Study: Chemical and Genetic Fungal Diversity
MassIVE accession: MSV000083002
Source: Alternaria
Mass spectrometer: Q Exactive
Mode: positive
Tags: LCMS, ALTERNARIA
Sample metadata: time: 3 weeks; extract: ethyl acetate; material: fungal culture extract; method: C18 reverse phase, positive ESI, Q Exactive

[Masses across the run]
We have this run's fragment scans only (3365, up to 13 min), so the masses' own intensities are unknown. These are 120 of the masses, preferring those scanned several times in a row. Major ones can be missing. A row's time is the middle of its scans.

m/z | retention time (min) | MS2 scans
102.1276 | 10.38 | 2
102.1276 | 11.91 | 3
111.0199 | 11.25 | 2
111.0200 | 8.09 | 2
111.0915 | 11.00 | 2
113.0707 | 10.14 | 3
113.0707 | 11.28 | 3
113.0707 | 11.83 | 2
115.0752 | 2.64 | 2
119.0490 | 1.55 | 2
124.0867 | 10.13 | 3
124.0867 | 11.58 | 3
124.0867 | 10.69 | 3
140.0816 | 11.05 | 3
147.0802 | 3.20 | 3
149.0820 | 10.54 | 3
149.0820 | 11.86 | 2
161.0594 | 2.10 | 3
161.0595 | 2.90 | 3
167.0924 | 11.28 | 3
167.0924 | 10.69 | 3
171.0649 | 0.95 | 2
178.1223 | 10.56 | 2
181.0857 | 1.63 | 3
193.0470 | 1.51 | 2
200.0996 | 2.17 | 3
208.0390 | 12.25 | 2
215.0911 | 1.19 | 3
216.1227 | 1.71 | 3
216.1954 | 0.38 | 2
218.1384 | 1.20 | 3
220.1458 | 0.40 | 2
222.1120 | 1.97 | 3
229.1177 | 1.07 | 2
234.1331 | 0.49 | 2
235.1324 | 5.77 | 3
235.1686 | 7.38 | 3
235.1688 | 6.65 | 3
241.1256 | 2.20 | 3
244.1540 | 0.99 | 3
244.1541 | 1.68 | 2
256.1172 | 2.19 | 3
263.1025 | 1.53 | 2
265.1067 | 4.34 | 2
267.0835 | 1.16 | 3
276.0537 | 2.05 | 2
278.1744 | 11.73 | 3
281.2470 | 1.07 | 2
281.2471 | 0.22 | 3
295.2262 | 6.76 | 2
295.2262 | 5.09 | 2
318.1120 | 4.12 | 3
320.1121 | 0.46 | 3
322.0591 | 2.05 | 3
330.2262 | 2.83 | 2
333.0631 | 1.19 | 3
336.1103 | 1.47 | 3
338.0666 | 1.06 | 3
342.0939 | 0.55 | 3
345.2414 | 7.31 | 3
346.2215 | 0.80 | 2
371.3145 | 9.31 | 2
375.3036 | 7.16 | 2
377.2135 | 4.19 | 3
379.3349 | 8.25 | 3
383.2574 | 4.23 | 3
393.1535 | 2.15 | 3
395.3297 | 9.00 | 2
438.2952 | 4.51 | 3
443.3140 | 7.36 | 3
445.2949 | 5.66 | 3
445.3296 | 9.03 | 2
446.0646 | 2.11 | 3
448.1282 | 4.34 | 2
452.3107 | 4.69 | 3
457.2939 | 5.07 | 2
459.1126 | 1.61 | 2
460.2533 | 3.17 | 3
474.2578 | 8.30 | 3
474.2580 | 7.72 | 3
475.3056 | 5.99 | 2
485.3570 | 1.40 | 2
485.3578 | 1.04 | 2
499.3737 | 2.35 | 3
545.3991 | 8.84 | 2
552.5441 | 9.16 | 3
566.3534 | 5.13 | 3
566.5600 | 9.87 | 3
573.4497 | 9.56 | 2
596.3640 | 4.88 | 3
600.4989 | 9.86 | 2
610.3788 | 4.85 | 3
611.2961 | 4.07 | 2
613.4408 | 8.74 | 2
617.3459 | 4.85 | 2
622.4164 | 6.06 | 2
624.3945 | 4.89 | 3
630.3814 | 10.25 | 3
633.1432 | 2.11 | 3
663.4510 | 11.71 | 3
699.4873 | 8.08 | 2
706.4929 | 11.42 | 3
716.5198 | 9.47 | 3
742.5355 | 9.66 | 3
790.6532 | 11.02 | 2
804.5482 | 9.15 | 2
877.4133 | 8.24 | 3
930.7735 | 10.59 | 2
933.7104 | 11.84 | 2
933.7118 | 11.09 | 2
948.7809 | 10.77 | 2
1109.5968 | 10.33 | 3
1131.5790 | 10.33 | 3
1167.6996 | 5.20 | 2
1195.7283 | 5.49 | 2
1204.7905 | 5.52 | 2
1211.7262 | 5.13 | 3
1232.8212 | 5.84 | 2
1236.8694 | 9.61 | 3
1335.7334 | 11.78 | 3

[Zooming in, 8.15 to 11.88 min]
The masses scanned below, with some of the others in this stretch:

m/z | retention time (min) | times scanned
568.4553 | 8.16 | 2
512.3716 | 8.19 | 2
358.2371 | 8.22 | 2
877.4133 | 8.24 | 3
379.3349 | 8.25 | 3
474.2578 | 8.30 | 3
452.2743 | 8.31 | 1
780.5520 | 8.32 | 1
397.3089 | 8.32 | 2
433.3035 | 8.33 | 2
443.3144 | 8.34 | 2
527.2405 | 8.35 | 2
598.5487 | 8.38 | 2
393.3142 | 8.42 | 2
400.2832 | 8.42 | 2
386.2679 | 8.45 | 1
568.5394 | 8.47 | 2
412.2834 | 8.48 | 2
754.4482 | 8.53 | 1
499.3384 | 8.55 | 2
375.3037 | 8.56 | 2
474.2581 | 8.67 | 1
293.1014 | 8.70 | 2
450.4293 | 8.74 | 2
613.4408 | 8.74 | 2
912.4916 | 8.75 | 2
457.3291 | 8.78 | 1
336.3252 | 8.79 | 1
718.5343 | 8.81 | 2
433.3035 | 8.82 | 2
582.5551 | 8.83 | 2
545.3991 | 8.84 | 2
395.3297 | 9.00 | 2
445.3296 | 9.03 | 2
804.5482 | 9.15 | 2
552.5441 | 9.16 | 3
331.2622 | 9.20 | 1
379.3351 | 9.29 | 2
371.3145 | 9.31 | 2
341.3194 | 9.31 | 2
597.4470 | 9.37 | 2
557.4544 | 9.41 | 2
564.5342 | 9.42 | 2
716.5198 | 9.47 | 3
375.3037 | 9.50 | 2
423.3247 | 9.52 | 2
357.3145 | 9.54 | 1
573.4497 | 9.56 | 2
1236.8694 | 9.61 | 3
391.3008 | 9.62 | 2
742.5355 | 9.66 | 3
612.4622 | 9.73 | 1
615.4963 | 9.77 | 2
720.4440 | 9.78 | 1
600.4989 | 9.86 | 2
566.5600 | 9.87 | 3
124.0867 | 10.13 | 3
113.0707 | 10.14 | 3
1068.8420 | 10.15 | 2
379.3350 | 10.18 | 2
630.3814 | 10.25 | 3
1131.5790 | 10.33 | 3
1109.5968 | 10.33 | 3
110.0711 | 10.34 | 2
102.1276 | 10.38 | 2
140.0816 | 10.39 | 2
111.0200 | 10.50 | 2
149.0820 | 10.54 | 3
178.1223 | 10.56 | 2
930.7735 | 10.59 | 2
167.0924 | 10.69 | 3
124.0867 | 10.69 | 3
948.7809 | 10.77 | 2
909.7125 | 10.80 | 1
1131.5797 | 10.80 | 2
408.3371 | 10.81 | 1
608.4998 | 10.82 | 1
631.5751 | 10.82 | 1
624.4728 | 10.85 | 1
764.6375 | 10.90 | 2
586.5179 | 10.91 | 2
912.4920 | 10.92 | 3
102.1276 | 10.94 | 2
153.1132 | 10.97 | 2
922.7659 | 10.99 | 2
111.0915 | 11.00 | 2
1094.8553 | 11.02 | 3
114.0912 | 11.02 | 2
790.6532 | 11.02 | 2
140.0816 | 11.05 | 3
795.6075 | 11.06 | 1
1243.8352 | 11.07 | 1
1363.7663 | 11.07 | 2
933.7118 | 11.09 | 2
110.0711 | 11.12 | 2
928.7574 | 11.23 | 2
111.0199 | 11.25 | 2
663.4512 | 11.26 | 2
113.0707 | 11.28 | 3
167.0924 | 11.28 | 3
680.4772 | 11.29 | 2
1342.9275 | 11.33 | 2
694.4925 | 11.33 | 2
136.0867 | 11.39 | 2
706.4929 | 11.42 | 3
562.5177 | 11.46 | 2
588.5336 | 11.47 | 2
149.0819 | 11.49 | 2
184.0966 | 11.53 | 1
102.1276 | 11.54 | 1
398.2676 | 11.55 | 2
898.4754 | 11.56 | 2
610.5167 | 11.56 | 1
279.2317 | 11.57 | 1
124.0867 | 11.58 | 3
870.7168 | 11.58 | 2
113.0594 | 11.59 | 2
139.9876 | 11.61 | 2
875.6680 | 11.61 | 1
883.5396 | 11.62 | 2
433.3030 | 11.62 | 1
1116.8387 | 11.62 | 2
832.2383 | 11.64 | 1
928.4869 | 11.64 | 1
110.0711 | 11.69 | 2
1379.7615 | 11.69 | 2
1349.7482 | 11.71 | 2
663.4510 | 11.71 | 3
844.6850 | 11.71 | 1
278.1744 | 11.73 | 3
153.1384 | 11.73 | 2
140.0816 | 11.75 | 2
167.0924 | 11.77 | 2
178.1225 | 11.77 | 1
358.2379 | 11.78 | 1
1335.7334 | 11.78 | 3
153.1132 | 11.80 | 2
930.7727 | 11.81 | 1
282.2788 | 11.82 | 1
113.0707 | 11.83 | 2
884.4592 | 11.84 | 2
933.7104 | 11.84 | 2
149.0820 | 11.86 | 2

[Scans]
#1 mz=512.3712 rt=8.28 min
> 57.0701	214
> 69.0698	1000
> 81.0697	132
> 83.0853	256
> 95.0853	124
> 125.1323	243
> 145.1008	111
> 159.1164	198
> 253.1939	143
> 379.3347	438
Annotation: Best ion formula, uncertain: C32H50NO4+.
Annotated peaks:
  379.3347 = C28H43+
  253.1939 = C19H25+
  159.1164 = C12H15+
  145.1008 = C11H13+
  125.1323 = C9H17+
  95.0853 = C7H11+
  83.0853 = C6H11+
  81.0697 = C6H9+
  69.0698 = C5H9+
  57.0701 = C4H9+

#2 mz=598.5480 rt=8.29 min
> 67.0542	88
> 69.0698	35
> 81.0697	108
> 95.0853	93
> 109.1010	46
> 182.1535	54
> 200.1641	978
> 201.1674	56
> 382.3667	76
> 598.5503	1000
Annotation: Small ions: 95.0853 C7H11+, 81.0697 C6H9+, 67.0542 C5H7+. No confident formula. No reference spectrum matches.

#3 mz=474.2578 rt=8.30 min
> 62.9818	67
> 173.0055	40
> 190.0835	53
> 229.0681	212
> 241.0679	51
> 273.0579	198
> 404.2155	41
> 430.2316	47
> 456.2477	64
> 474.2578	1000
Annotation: Losses from the precursor: H2O to 456.2477. No confident formula. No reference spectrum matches.

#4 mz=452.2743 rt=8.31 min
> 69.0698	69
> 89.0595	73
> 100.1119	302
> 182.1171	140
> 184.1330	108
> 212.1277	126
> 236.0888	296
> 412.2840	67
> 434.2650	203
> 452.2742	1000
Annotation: Likely Antibiotic PF 1052, CCC(C)C1C(=O)C(=C(O)C2C3C(C)CC(C)CC3C=CC2C2(C)OC2C)C(=O)N1C or a close isomer (C26H39NO4, [M+Na]+).
Possible structures for C26H39NO4 [M+Na]+ (probability):
  Antibiotic PF 1052, CCC(C)C1C(=O)C(=C(O)C2C3C(C)CC(C)CC3C=CC2C2(C)OC2C)C(=O)N1C: 0.17
  CC(C)CC1C(=O)C(=C(O)C2C3C(C)CC(C)CC3C=CC2C2(C)OC2C)C(=O)N1C: 0.04
  Myceliothermophin F, CC=C(C)C1C(C)=CC2(C)CC(C)(O)CCC2C1C(=O)C1=CC(O)(CC(C)C)NC1=O: 0.03
  other: 0.76
Annotated peaks:
  452.2742 = precursor
  434.2650 = C26H37NNaO3+
  412.2840 = C26H38NO3+
  236.0888 = C10H15NNaO4+
  212.1277 = C11H18NO3+
  184.1330 = C10H18NO2+
  182.1171 = C10H16NO2+
  100.1119 = C6H14N+
  69.0698 = C5H9+

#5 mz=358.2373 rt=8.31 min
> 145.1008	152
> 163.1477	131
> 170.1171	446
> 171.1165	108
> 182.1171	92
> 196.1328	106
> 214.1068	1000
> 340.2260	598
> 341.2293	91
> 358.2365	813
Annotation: Losses from the precursor: H2O to 340.2260. Small ions: 171.1165 C13H15+, 170.1171 C9H16NO2+, 163.1477 C12H19+, 145.1008 C11H13+. No confident formula. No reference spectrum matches.

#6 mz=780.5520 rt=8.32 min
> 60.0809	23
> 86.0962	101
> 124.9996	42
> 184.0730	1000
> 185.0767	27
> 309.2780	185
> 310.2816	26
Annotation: Level 3: PC 36:5 | C44H78NO8P | [M+H]+.
Annotated peaks:
  309.2780 = C20H37O2+
  184.0730 = C5H15NO4P+
  124.9996 = C2H6O4P+
  86.0962 = C5H12N+

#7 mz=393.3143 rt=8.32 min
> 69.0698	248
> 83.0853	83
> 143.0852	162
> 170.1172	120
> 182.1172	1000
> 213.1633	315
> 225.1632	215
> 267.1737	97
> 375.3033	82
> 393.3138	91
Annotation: Composition C28H41O+; not identified further. A better scan would help confirm this. Much of the strong signal is not assigned to this ion.

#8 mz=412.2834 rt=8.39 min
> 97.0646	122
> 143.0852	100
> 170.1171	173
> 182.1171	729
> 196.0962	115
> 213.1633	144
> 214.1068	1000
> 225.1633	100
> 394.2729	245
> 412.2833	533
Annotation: Composition C26H38NO3+; not identified further.
Annotated peaks:
  412.2833 = precursor
  394.2729 = C26H36NO2+
  225.1633 = C17H21+
  213.1633 = C16H21+
  196.0962 = C10H14NO3+
  182.1171 = C10H16NO2+
  170.1171 = C9H16NO2+
  143.0852 = C11H11+
  97.0646 = C6H9O+

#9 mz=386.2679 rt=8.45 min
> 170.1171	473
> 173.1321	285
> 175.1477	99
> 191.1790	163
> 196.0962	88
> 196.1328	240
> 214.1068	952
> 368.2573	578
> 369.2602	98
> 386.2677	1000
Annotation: Ion C24H36NO3+, likely [M+H]+ of C24H35NO3; structure open.
Annotated peaks:
  386.2677 = precursor
  368.2573 = C24H34NO2+
  196.1328 = C11H18NO2+
  196.0962 = C10H14NO3+
  191.1790 = C14H23+
  175.1477 = C13H19+
  173.1321 = C13H17+
  170.1171 = C9H16NO2+

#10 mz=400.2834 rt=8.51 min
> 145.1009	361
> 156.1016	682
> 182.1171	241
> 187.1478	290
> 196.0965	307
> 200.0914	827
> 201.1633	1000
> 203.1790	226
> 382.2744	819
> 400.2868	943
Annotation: Small ions: 156.1016 C8H14NO2+, 145.1009 C11H13+. No confident formula. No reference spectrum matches.

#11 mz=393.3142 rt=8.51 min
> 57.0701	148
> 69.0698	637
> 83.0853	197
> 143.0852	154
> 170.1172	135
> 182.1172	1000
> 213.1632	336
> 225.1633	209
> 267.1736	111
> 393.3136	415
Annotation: Composition C28H41O+; not identified further. A better scan would help confirm this.
Annotated peaks:
  393.3136 = precursor
  267.1736 = C19H23O+
  225.1633 = C17H21+
  213.1632 = C16H21+
  143.0852 = C11H11+
  83.0853 = C6H11+
  69.0698 = C5H9+
  57.0701 = C4H9+

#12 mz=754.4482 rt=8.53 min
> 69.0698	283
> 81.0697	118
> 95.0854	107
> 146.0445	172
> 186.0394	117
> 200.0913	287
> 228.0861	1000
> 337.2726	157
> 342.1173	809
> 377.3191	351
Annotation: Small ions: 146.0445 C5H8NO4+, 95.0854 C7H11+, 81.0697 C6H9+, 69.0698 C5H9+. Tentative formulas, best first: C41H65NNaO10+ 0.13. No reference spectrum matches.

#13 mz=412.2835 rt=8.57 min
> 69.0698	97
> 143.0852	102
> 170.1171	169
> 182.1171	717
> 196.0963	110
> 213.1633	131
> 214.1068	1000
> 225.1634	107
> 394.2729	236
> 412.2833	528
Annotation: Composition C26H38NO3+; not identified further. Class: Prenol lipids.
Annotated peaks:
  412.2833 = precursor
  394.2729 = C26H36NO2+
  225.1634 = C17H21+
  213.1633 = C16H21+
  196.0963 = C10H14NO3+
  182.1171 = C10H16NO2+
  170.1171 = C9H16NO2+
  143.0852 = C11H11+
  69.0698 = C5H9+

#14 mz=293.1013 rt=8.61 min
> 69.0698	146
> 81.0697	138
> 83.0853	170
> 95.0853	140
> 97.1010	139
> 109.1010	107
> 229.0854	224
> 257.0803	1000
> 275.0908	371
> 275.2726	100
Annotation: [M+H]+ of C15H16O6; a weak lead is Altenuene, COc1cc(O)c2c(c1)C1=CC(O)C(O)CC1(C)OC2=O or something close to it.
Possible structures for C15H16O6 [M+H]+ (probability):
  Altenuene, COc1cc(O)c2c(c1)C1=CC(O)C(O)CC1(C)OC2=O: 0.48
  other: 0.52
Annotated peaks:
  275.0908 = C15H15O5+
  257.0803 = C15H13O4+
  229.0854 = C14H13O3+
  109.1010 = C8H13+
  97.1010 = C7H13+
  95.0853 = C7H11+
  83.0853 = C6H11+
  81.0697 = C6H9+
  69.0698 = C5H9+

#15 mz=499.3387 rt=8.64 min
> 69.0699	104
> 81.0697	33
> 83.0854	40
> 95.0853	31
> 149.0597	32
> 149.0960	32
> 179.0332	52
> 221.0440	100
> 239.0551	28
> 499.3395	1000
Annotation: Best ion formula, uncertain: C29H48NaO5+. A better scan would help confirm this.
Annotated peaks:
  499.3395 = precursor
  179.0332 = C9H7O4+
  149.0960 = C10H13O+
  149.0597 = C9H9O2+
  95.0853 = C7H11+
  83.0854 = C6H11+
  81.0697 = C6H9+
  69.0699 = C5H9+

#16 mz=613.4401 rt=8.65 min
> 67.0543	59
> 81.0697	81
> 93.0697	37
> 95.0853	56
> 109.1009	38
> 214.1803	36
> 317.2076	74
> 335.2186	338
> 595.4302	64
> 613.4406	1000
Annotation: Best ion formula, uncertain: C33H61N2O8+. A better scan would help confirm this.
Annotated peaks:
  613.4406 = precursor
  595.4302 = C33H59N2O7+
  317.2076 = C15H29N2O5+
  214.1803 = C12H24NO2+
  109.1009 = C8H13+
  95.0853 = C7H11+
  93.0697 = C7H9+
  81.0697 = C6H9+
  67.0543 = C5H7+

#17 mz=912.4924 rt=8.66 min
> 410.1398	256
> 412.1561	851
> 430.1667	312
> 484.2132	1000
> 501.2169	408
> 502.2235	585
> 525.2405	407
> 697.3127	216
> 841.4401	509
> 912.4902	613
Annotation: No confident formula. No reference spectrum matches.

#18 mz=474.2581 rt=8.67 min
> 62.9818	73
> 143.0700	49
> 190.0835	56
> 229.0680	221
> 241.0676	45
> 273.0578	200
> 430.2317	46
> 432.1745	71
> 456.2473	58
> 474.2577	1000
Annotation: Best ion formula, uncertain: C21H42NNaO7P+. This spectrum alone may not be enough to confirm it.

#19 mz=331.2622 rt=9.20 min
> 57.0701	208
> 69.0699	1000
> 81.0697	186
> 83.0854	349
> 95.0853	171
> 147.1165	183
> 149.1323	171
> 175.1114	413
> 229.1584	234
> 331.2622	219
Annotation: Composition C22H35O2+; not identified further.
Annotated peaks:
  331.2622 = precursor
  229.1584 = C16H21O+
  175.1114 = C12H15O+
  149.1323 = C11H17+
  147.1165 = C11H15+
  95.0853 = C7H11+
  83.0854 = C6H11+
  81.0697 = C6H9+
  69.0699 = C5H9+
  57.0701 = C4H9+

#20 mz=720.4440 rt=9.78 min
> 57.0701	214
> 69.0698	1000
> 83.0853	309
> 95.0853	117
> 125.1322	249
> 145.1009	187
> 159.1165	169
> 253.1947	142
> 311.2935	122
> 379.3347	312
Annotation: Tentative formulas, best first: C36H67NO11P+ 0.64; C43H62NO8+ 0.10. If C36H67NO11P+: peaks explained: 379.3347 C28H43+, 311.2935 C20H39O2+, 253.1947 C19H25+, 159.1165 C12H15+, 145.1009 C11H13+, 125.1322 C9H17+, 95.0853 C7H11+, 83.0853 C6H11+, 69.0698 C5H9+, 57.0701 C4H9+. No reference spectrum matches.

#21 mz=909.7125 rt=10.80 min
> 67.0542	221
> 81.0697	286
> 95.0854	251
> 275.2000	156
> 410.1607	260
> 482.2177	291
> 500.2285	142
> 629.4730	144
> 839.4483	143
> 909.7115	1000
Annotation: Composition C55H98NaO8+; not identified further. A better scan would help confirm this.
Annotated peaks:
  909.7115 = precursor
  629.4730 = C37H66NaO6+
  275.2000 = C18H27O2+
  95.0854 = C7H11+
  81.0697 = C6H9+
  67.0542 = C5H7+

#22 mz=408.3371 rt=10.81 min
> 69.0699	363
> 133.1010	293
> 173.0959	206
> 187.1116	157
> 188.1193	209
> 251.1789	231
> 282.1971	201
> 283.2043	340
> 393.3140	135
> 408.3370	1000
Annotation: Small ions: 133.1010 C10H13+, 69.0699 C5H9+. No confident formula. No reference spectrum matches.

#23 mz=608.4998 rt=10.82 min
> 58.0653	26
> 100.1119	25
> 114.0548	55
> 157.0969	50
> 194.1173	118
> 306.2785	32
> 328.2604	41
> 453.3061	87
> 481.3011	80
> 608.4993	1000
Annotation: Best ion formula, uncertain: C38H67NNaO3+.
Possible structures for C38H67NO3 [M+Na]+ (probability):
  CCCCCC=CCC=CCCCCCCCC(=O)NCCOC(=O)CCCCCCCC=CCC=CCCCCC (in silico): 0.13
  other: 0.87
Annotated peaks:
  608.4993 = precursor
  328.2604 = C20H35NNaO+
  306.2785 = C20H36NO+
  194.1173 = C11H16NO2+
  114.0548 = C5H8NO2+
  100.1119 = C6H14N+
  58.0653 = C3H8N+

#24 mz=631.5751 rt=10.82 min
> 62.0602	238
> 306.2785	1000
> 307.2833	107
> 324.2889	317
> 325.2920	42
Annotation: Tentative formulas, best first: C40H75N2O3+ 0.76. The first would be C40H74N2O3 as [M+H]+. If C40H75N2O3+: peaks explained: 324.2889 C20H38NO2+, 306.2785 C20H36NO+, 62.0602 C2H8NO+. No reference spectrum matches.

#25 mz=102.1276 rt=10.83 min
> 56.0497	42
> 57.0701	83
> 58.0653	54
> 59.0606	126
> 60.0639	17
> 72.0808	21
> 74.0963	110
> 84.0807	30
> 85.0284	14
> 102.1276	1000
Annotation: Composition C6H16N+; not identified further.
Annotated peaks:
  102.1276 = precursor
  74.0963 = C4H12N+
  72.0808 = C4H10N+
  58.0653 = C3H8N+
  57.0701 = C4H9+

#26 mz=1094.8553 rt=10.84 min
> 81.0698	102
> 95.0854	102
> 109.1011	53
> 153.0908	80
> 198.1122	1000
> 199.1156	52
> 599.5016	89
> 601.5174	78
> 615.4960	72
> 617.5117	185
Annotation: Small ions: 109.1011 C8H13+, 95.0854 C7H11+, 81.0698 C6H9+. No confident formula. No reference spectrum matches.

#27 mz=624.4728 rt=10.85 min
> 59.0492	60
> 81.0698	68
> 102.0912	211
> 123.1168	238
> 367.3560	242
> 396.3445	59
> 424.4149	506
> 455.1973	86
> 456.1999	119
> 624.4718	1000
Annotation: Best ion formula, uncertain: C38H67KNO3+. This ion alone may not settle the call.
Annotated peaks:
  624.4718 = precursor
  424.4149 = C27H54NO2+
  367.3560 = C24H47O2+
  123.1168 = C9H15+
  102.0912 = C5H12NO+
  81.0698 = C6H9+
  59.0492 = C3H7O+

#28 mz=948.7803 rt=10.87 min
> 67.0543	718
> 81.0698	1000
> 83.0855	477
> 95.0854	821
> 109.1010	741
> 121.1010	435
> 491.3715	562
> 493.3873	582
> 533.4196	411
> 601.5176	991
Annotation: Best ion formula, uncertain: C57H106NO9+.
Annotated peaks:
  601.5176 = C39H69O4+
  533.4196 = C33H57O5+
  493.3873 = C30H53O5+
  491.3715 = C30H51O5+
  121.1010 = C9H13+
  109.1010 = C8H13+
  95.0854 = C7H11+
  83.0855 = C6H11+
  81.0698 = C6H9+
  67.0543 = C5H7+

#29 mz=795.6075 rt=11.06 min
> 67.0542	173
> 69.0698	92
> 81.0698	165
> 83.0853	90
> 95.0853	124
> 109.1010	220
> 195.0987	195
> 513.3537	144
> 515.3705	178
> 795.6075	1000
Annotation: Best ion formula, uncertain: C48H84NaO7+.
Annotated peaks:
  795.6075 = precursor
  513.3537 = C30H50NaO5+
  195.0987 = C9H16NaO3+
  109.1010 = C8H13+
  95.0853 = C7H11+
  83.0853 = C6H11+
  81.0698 = C6H9+
  69.0698 = C5H9+
  67.0542 = C5H7+

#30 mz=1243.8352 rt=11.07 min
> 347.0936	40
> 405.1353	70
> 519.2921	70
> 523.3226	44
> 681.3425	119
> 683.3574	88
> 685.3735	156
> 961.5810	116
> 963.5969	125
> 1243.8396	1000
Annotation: No confident formula. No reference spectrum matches.

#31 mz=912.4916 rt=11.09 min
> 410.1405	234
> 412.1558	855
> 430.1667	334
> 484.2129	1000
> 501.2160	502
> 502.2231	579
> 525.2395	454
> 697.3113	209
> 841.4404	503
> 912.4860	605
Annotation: No confident formula. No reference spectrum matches.

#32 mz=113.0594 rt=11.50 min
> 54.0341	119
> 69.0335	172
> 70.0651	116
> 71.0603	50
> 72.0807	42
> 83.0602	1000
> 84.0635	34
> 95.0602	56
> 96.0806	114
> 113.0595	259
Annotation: Small ions: 83.0602 C4H7N2+, 69.0335 C4H5O+, 54.0341 C3H4N+. No confident formula. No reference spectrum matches.

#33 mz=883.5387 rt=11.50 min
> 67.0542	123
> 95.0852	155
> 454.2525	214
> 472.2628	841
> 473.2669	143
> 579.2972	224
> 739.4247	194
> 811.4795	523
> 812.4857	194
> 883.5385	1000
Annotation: Small ions: 95.0852 C7H11+, 67.0542 C5H7+. No confident formula. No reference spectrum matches.

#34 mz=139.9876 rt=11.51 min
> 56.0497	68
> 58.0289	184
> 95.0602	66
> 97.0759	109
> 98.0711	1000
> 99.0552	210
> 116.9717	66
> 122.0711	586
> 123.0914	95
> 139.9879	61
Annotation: No confident formula. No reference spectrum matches.

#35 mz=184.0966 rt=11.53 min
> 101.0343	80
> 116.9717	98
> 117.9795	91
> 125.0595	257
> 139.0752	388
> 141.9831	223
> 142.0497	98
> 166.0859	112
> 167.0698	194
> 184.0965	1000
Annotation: Composition C9H14NO3+; not identified further.

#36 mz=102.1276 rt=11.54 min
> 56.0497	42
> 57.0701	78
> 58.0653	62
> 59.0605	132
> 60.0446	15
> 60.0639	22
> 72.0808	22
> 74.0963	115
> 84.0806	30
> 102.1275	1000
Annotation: Composition C6H16N+; not identified further.
Annotated peaks:
  102.1275 = precursor
  74.0963 = C4H12N+
  72.0808 = C4H10N+
  58.0653 = C3H8N+
  57.0701 = C4H9+

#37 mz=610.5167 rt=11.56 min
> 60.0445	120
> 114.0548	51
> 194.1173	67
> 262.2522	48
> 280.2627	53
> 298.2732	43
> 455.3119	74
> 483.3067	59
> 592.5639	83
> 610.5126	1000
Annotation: Ion C38H69NNaO3+, likely [M+Na]+ of C38H69NO3; structure open. Class: Fatty Acyls. This ion alone may not settle the call.
Annotated peaks:
  610.5126 = precursor
  298.2732 = C18H36NO2+
  280.2627 = C18H34NO+
  262.2522 = C18H32N+
  194.1173 = C11H16NO2+
  114.0548 = C5H8NO2+
  60.0445 = C2H6NO+

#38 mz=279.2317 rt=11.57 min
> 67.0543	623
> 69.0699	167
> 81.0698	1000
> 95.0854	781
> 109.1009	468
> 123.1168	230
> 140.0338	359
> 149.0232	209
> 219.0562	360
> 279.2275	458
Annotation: Small ions: 123.1168 C9H15+, 109.1009 C8H13+, 95.0854 C7H11+, 81.0698 C6H9+, 69.0699 C5H9+, 67.0543 C5H7+. No confident formula. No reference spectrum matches.

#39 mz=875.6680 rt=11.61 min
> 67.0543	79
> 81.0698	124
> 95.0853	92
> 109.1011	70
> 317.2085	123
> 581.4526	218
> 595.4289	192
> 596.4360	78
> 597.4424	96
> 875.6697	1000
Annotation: Small ions: 109.1011 C8H13+, 95.0853 C7H11+, 81.0698 C6H9+, 67.0543 C5H7+. No confident formula. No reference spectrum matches.

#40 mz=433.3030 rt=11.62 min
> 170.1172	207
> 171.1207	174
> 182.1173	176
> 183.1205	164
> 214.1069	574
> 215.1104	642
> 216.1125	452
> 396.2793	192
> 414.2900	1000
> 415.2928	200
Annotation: Small ions: 170.1172 C9H16NO2+. No confident formula. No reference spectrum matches.

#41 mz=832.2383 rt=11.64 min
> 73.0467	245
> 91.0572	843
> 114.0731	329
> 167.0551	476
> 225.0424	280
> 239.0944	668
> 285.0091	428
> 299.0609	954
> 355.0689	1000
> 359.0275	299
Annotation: Likely siloxane background ion.

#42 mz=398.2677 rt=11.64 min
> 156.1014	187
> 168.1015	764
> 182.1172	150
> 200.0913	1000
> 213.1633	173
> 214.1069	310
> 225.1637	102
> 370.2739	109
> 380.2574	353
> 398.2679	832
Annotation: Best ion formula, uncertain: C25H36NO3+.
Possible structures (probability):
  CC1CC(C)C2C(C=CC(C3(C)OC3C)C2C(=O)C2=C(O)C(C(C)C)N(C)C2=O)C1 as [M+H-H2O]+: 0.14
  CC=C(C)C1C(C)=CC2C=CCC(C)C2C1C(O)=C1C(=O)C(C(C)C)N(C)C1=O as [M+H]+ (in silico): 0.04
  other: 0.82
Annotated peaks:
  398.2679 = precursor
  380.2574 = C25H34NO2+
  370.2739 = C24H36NO2+
  225.1637 = C17H21+
  213.1633 = C16H21+
  182.1172 = C10H16NO2+
  168.1015 = C9H14NO2+
  156.1014 = C8H14NO2+

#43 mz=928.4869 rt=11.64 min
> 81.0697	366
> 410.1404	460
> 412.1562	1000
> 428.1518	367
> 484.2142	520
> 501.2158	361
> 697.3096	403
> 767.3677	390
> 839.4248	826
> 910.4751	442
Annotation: Best ion formula, uncertain: C46H74NO18+. A better scan would help confirm this.
Annotated peaks:
  910.4751 = C46H72NO17+
  767.3677 = C35H59O18+
  501.2158 = C20H37O14+
  410.1404 = C16H26O12+•
  81.0697 = C6H9+

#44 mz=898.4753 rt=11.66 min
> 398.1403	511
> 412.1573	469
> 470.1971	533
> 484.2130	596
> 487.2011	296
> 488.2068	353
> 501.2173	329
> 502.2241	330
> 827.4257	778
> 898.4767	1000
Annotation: No confident formula. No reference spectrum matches.

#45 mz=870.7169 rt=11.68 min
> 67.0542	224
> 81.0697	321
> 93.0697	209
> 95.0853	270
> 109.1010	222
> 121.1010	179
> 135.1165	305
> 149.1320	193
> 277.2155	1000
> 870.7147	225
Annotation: Small ions: 149.1320 C11H17+, 135.1165 C10H15+, 121.1010 C9H13+, 109.1010 C8H13+, 95.0853 C7H11+, 93.0697 C7H9+, 81.0697 C6H9+, 67.0542 C5H7+. No confident formula. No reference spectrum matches.

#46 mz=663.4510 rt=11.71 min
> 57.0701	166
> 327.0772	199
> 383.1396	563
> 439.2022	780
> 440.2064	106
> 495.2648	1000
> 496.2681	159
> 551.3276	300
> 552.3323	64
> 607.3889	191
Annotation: [M+H]+ of C42H63O4P; best candidate, uncertain: Tris(2,4-di-tert-butylphenyl)phosphate, CC(C)(C)c1ccc(OP(=O)(Oc2ccc(C(C)(C)C)cc2C(C)(C)C)Oc2ccc(C(C)(C)C)cc2C(C)(C)C)c(C(C)(C)C)c1. Class: Organic phosphoric acids and derivatives.
Possible structures for C42H63O4P [M+H]+ (probability):
  Tris(2,4-di-tert-butylphenyl)phosphate, CC(C)(C)c1ccc(OP(=O)(Oc2ccc(C(C)(C)C)cc2C(C)(C)C)Oc2ccc(C(C)(C)C)cc2C(C)(C)C)c(C(C)(C)C)c1: 0.65
  other: 0.35
Annotated peaks:
  607.3889 = C38H56O4P+
  551.3276 = C34H48O4P+
  495.2648 = C30H40O4P+
  439.2022 = C26H32O4P+
  383.1396 = C22H24O4P+
  327.0772 = C18H16O4P+
  57.0701 = C4H9+

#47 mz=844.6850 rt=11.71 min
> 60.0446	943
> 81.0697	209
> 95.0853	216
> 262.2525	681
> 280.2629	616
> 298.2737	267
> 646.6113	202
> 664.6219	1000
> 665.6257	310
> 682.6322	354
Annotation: A weak lead: HexCer 42:1;O4, C48H93NO10, [M+H]+.
Annotated peaks:
  682.6322 = C42H84NO5+
  664.6219 = C42H82NO4+
  646.6113 = C42H80NO3+
  298.2737 = C18H36NO2+
  280.2629 = C18H34NO+
  262.2525 = C18H32N+
  95.0853 = C7H11+
  81.0697 = C6H9+
  60.0446 = C2H6NO+

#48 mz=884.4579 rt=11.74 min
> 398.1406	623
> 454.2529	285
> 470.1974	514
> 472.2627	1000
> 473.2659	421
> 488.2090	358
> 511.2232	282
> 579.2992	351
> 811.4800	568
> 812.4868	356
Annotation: No confident formula. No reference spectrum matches.

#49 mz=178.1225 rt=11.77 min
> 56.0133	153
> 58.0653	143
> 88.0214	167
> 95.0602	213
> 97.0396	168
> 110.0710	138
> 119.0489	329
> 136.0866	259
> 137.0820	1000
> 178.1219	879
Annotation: Best ion formula, uncertain: C11H16NO+.

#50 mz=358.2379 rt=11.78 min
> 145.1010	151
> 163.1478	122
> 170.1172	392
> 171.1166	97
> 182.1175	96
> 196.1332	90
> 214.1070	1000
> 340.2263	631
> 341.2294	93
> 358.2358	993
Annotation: Losses from the precursor: H2O to 340.2263. Small ions: 171.1166 C13H15+, 170.1172 C9H16NO2+, 163.1478 C12H19+, 145.1010 C11H13+. No confident formula. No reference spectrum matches.

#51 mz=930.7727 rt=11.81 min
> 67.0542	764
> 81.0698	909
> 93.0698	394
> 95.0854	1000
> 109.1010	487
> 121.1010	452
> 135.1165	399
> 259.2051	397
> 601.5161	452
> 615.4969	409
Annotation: Ion C57H104NO8+, likely [M+NH4]+ of C57H100O8; structure open.
Annotated peaks:
  615.4969 = C39H67O5+
  601.5161 = C39H69O4+
  259.2051 = C18H27O+
  135.1165 = C10H15+
  121.1010 = C9H13+
  109.1010 = C8H13+
  95.0854 = C7H11+
  93.0698 = C7H9+
  81.0698 = C6H9+
  67.0542 = C5H7+

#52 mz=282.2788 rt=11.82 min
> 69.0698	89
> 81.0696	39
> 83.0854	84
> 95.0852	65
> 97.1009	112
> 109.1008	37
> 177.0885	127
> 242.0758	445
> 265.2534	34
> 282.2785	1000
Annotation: Composition C18H36NO+; not identified further.

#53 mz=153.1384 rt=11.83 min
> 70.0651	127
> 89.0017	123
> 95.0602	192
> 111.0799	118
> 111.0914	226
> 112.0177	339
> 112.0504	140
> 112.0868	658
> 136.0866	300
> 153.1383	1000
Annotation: Composition C9H17N2+; not identified further. This ion alone may not settle the call.

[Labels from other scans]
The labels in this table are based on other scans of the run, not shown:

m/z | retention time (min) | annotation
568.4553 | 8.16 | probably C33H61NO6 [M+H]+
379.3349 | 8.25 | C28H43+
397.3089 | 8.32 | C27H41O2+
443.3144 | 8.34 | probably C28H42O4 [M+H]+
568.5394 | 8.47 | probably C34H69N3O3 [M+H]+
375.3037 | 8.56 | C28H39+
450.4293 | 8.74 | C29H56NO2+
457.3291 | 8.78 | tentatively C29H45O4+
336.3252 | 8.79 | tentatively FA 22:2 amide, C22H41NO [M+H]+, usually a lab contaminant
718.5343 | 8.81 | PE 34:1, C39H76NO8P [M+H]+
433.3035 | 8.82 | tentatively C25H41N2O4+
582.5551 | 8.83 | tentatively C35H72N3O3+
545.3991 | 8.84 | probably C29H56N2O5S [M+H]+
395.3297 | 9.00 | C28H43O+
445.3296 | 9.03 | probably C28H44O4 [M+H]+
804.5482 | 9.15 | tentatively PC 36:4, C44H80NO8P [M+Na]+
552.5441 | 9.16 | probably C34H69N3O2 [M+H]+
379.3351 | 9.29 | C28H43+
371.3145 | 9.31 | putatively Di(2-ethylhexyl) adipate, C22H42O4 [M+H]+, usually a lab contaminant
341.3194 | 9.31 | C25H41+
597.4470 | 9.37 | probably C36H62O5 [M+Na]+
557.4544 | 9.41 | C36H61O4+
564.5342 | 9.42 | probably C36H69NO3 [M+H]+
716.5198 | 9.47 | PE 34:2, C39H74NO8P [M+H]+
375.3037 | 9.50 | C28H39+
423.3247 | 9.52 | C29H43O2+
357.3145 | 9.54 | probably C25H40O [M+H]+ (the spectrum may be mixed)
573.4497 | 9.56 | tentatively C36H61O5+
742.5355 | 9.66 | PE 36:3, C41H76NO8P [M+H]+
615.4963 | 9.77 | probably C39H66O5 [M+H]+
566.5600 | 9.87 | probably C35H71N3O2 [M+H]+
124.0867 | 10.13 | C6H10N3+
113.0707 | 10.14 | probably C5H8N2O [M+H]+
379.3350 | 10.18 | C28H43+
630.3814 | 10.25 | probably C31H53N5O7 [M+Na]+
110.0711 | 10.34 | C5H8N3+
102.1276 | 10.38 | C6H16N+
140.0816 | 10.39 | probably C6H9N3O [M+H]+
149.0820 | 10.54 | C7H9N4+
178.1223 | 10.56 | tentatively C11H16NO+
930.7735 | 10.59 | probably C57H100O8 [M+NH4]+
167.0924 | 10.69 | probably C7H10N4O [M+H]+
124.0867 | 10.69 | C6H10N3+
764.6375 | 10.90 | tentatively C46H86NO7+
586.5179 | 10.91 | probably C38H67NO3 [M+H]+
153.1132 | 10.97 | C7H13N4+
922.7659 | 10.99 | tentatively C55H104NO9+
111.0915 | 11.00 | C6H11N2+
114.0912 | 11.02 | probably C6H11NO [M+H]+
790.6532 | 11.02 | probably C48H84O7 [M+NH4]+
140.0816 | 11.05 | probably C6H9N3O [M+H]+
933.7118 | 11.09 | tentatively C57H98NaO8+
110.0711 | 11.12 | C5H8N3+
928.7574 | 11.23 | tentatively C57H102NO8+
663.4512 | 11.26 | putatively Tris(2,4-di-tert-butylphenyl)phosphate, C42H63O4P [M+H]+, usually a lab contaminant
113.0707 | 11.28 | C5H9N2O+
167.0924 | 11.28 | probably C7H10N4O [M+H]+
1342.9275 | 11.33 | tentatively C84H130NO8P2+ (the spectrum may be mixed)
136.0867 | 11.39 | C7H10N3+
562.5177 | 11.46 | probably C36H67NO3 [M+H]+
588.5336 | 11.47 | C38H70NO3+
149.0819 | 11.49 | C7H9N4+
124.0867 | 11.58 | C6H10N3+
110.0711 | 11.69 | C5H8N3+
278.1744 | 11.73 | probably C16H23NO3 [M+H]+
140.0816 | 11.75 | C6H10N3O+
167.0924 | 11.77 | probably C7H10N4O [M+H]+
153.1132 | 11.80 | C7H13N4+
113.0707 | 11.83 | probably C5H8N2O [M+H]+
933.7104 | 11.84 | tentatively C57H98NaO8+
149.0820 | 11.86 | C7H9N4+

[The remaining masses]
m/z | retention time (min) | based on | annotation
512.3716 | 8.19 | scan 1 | tentatively C32H50NO4+
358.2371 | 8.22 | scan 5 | unassigned
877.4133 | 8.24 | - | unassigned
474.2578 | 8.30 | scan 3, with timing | probably [M+2Na-H]+ of the molecule that gives 452.2743 (likely Antibiotic PF 1052 or an isomer)
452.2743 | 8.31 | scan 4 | likely Antibiotic PF 1052 or an isomer, C26H39NO4 [M+Na]+
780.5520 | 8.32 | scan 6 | PC 36:5, C44H78NO8P [M+H]+
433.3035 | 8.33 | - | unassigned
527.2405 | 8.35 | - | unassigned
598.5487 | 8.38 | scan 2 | unassigned
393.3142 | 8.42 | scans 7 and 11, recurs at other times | probably C28H41O+ (the spectrum may be mixed) (perhaps background, or a peak's tail)
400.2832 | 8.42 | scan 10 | unassigned
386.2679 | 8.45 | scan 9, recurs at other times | probably C24H35NO3 [M+H]+ (perhaps background, or a peak's tail)
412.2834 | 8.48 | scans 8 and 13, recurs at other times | C26H38NO3+ (perhaps background, or a peak's tail)
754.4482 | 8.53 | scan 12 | unassigned
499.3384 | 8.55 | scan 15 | tentatively C29H48NaO5+
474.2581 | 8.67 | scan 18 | tentatively C21H42NNaO7P+
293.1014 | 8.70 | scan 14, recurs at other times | tentatively Altenuene or an isomer, C15H16O6 [M+H]+ (perhaps background, or a peak's tail)
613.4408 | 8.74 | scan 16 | tentatively C33H61N2O8+
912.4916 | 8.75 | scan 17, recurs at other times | unassigned (perhaps background, or a peak's tail)
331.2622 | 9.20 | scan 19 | C22H35O2+
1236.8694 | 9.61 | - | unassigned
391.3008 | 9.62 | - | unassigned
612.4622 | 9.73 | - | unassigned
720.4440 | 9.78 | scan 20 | unassigned
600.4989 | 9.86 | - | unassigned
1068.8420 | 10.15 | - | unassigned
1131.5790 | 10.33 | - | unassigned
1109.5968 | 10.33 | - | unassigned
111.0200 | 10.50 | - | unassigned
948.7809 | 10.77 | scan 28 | tentatively C57H106NO9+
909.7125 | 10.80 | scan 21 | probably C55H98NaO8+
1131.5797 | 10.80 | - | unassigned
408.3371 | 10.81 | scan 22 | unassigned
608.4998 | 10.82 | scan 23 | tentatively C38H67NNaO3+
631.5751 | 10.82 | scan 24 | unassigned
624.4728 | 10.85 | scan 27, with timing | probably [M+K]+ of the molecule that gives 586.5179 (C38H67NO3)
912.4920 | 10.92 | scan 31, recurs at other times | unassigned (perhaps background, or a peak's tail)
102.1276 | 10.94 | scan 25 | C6H16N+
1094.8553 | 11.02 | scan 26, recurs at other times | unassigned (perhaps background, or a peak's tail)
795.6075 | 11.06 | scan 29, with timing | probably [M+Na]+ of the molecule that gives 790.6532 (C48H84O7)
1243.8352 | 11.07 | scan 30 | unassigned
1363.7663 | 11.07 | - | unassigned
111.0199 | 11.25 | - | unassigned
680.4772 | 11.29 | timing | probably [M+NH4]+ of the molecule that gives 663.4512 (putatively Tris(2,4-di-tert-butylphenyl)phosphate), usually a lab contaminant
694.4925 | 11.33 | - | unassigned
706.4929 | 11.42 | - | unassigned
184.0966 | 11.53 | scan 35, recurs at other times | probably C9H14NO3+ (perhaps background, or a peak's tail)
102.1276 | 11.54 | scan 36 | C6H16N+
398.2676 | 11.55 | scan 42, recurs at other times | tentatively C25H36NO3+ (perhaps background, or a peak's tail)
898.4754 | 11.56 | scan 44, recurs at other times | unassigned (perhaps background, or a peak's tail)
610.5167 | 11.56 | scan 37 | probably C38H69NO3 [M+Na]+
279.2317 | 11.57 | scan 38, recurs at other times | unassigned (perhaps background, or a peak's tail)
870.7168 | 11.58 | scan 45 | unassigned
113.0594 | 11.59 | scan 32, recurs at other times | unassigned (perhaps background, or a peak's tail)
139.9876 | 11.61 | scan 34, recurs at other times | unassigned (perhaps background, or a peak's tail)
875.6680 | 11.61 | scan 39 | unassigned
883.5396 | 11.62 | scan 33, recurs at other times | unassigned (perhaps background, or a peak's tail)
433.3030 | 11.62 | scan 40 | unassigned
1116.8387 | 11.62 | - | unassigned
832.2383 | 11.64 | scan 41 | probably a siloxane background ion
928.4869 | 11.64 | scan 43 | tentatively C46H74NO18+
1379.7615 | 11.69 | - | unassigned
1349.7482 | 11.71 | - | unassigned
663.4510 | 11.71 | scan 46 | tentatively Tris(2,4-di-tert-butylphenyl)phosphate, C42H63O4P [M+H]+, usually a lab contaminant
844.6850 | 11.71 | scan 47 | tentatively HexCer 42:1;O4, C48H93NO10 [M+H]+
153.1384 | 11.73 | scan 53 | probably C9H17N2+
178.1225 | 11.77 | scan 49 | tentatively C11H16NO+
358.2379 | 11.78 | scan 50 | unassigned
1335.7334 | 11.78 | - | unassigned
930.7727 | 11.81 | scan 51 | probably C57H100O8 [M+NH4]+
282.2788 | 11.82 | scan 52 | probably C18H36NO+
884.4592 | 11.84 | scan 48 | unassigned

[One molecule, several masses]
- At 8.31 min, 2 masses probably come from one molecule, likely Antibiotic PF 1052 or an isomer (C26H39NO4): 452.2743 [M+Na]+ and 474.2578 [M+2Na-H]+.
- At 10.91 min, 2 masses probably come from one molecule, C38H67NO3: 586.5179 [M+H]+ and 624.4728 [M+K]+.
- At 11.02 min, 2 masses probably come from one molecule, C48H84O7: 790.6532 [M+NH4]+ and 795.6075 [M+Na]+.
- At 11.26 min, 2 masses probably come from one molecule, putatively Tris(2,4-di-tert-butylphenyl)phosphate (C42H63O4P), usually a lab contaminant: 663.4512 [M+H]+ and 680.4772 [M+NH4]+.